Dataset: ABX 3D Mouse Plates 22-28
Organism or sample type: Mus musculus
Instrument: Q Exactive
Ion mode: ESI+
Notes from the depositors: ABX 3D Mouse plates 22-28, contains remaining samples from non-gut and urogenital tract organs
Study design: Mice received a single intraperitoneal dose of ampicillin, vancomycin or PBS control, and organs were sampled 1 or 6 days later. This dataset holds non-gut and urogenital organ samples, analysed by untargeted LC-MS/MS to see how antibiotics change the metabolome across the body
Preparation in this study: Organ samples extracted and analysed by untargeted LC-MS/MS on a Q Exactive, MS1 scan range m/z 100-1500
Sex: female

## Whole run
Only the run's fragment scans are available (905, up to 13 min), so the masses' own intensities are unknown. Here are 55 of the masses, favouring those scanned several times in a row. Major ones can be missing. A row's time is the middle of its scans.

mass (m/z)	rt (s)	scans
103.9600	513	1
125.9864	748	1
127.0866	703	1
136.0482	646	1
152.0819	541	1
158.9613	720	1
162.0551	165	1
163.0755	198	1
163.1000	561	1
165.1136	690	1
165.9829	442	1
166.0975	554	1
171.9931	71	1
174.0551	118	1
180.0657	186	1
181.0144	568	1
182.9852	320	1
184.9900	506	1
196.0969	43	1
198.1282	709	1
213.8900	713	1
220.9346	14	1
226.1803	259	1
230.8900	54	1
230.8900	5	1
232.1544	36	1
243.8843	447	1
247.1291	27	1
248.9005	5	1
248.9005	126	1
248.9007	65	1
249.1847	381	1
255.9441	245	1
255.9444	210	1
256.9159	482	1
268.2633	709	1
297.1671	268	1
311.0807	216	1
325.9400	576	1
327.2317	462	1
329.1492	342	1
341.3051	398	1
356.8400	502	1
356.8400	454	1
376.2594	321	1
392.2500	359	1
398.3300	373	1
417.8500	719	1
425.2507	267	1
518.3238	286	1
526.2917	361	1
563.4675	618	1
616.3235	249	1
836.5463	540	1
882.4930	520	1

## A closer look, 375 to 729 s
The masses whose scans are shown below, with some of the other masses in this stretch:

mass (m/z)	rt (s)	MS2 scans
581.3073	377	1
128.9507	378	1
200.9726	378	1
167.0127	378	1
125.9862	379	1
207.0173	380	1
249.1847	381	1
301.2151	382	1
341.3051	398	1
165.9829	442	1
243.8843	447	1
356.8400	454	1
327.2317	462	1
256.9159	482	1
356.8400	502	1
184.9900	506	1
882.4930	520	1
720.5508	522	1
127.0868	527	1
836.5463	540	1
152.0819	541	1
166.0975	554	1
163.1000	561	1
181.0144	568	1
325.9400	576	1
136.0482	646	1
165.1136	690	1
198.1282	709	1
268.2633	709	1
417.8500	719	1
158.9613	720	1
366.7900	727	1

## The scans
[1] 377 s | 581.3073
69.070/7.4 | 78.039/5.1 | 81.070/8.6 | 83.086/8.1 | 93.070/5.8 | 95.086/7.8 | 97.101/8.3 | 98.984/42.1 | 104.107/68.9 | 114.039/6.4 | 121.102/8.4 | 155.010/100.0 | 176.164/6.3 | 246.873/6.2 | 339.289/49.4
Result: A weak lead: LPI 18:1, C27H51O12P, [M+H-H2O]+. Estimated probability 0.52.
Peaks: 69.070 C5H9+; 81.070 C6H9+; 83.086 C6H11+; 93.070 C7H9+; 95.086 C7H11+; 97.101 C7H13+; 98.984 H4O4P+; 121.102 C9H13+; 155.010 C3H8O5P+; 339.289 C21H39O3+

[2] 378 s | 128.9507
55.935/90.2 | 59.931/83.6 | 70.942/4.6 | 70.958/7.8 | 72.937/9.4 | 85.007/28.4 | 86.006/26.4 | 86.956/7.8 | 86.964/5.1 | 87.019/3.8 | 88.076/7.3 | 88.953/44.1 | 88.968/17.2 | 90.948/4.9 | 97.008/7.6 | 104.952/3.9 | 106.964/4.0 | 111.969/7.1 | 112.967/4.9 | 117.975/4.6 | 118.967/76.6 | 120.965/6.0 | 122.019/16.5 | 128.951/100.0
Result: Likely inorganic or metal-containing ion. Estimated probability 0.80.

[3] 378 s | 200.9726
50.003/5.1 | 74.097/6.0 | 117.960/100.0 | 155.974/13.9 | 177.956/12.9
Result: Likely inorganic or metal-containing ion. Estimated probability 0.80.

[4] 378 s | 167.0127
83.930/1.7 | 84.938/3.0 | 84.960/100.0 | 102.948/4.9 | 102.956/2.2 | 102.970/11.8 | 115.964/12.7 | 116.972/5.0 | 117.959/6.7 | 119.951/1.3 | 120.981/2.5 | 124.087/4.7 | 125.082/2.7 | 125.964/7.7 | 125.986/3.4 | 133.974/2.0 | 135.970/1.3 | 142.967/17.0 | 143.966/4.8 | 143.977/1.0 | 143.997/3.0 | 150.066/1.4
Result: Likely inorganic or metal-containing ion. Estimated probability 0.80.

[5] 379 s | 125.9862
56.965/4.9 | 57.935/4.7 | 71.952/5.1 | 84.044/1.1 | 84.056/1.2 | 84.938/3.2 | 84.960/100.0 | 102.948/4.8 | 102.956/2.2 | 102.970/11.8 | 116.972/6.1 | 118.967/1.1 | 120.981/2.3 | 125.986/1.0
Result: Likely inorganic or metal-containing ion. Estimated probability 0.80.

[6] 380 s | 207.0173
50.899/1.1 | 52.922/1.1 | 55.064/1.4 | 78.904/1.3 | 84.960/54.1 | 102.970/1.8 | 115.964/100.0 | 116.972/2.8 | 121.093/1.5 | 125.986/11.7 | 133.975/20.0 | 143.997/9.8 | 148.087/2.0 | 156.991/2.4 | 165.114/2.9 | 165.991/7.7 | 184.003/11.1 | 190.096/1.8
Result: Likely inorganic or metal-containing ion. Estimated probability 0.80.

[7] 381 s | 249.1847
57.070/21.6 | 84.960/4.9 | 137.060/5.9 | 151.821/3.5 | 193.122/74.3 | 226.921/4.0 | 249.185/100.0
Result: [M+H]+ of C16H24O2, probably 3',5'-Bis(tert-butyl)-4'-hydroxyacetophenone, CC(=O)c1cc(C(C)(C)C)c(O)c(C(C)(C)C)c1. Estimated probability 0.76.
Peaks: 57.070 C4H9+ (*C(C)(C)C); 137.060 C8H9O2+; 193.122 C12H17O2+ (*c1cc(C(C)=O)cc(C(C)(C)C)c1O); 249.185 C16H25O2+ (precursor)
Ranked candidates for C16H24O2 [M+H]+: 3',5'-Bis(tert-butyl)-4'-hydroxyacetophenone, CC(=O)c1cc(C(C)(C)C)c(O)c(C(C)(C)C)c1: 76%; 1-(3,5-ditert-butyl-2-hydroxyphenyl)ethanone, CC(=O)c1cc(C(C)(C)C)cc(C(C)(C)C)c1O: 3%; 7-tert-butyl-2,2,8-trimethyl-3,4-dihydrochromen-6-ol, Cc1c2c(cc(O)c1C(C)(C)C)CCC(C)(C)O2: 3%; not listed: 18%

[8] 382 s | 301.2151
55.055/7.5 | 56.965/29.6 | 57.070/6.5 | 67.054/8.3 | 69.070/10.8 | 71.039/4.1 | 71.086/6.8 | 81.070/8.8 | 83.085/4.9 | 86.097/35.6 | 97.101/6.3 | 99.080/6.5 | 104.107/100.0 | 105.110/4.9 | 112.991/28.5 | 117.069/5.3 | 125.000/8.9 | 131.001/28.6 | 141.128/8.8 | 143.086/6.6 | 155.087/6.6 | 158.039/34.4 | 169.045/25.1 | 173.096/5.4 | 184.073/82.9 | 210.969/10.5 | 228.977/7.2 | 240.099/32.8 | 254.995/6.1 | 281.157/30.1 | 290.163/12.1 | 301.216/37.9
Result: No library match. No formula scored well. Low-mass fragments fit 141.128 C9H17O+, 99.080 C6H11O+, 97.101 C7H13+, 86.097 C5H12N+, 81.070 C6H9+, 71.086 C5H11+, 69.070 C5H9+, 67.054 C5H7+.

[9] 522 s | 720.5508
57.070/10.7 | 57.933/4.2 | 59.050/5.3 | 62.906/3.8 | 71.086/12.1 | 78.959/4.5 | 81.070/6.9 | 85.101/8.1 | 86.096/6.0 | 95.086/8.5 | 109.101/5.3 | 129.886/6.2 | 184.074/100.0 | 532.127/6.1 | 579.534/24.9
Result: Level 4: C39H79NO8P+.
Peaks: 57.070 C4H9+; 59.050 C3H7O+; 71.086 C5H11+; 78.959 O3P+; 81.070 C6H9+; 85.101 C6H13+; 86.096 C5H12N+; 95.086 C7H11+; 109.101 C8H13+; 184.074 C5H15NO4P+; 579.534 C37H71O4+

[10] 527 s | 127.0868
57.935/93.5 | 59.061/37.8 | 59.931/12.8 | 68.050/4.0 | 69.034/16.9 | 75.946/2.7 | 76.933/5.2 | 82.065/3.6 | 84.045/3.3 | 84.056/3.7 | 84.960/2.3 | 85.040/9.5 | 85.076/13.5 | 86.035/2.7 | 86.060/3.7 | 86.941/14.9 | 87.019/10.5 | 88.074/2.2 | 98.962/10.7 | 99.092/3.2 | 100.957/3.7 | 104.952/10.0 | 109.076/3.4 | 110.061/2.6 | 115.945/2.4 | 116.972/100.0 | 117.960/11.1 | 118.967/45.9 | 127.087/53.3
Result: Ion C6H11N2O+, likely [M+H]+ of C6H10N2O; structure open. Much of the strong signal is not assigned to this ion.

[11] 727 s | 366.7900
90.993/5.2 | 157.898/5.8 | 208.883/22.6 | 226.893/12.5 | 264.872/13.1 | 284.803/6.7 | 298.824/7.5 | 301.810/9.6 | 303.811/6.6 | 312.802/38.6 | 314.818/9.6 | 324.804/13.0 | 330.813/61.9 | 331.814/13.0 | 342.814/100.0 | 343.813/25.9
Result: Likely inorganic or metal-containing ion. Estimated probability 0.80.

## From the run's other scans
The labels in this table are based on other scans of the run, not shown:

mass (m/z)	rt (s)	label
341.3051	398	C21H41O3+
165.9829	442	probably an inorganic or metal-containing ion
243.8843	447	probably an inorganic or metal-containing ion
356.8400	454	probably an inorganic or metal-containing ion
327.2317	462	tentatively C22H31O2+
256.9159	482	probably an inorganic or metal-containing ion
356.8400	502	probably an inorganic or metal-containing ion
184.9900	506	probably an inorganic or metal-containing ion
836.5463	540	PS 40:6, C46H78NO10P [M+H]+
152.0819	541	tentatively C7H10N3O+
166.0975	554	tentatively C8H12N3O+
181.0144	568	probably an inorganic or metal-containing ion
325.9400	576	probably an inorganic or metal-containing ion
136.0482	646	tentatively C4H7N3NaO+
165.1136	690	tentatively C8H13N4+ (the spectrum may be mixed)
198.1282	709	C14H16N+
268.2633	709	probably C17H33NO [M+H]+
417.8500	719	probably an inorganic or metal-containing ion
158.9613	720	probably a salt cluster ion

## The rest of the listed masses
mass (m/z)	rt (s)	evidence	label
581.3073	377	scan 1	tentatively LPI 18:1, C27H51O12P [M+H-H2O]+
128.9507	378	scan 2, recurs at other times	probably an inorganic or metal-containing ion (perhaps background, or a peak's tail)
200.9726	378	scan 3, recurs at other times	probably an inorganic or metal-containing ion (perhaps background, or a peak's tail)
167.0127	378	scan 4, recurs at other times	probably an inorganic or metal-containing ion (perhaps background, or a peak's tail)
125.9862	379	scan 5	probably an inorganic or metal-containing ion
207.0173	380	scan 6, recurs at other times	probably an inorganic or metal-containing ion (perhaps background, or a peak's tail)
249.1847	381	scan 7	likely 3',5'-Bis(tert-butyl)-4'-hydroxyacetophenone, C16H24O2 [M+H]+, usually a lab contaminant
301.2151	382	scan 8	unlabelled
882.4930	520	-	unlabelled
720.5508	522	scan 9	C39H79NO8P+
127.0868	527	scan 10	probably C6H10N2O [M+H]+ (the spectrum may be mixed)
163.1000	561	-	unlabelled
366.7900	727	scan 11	probably an inorganic or metal-containing ion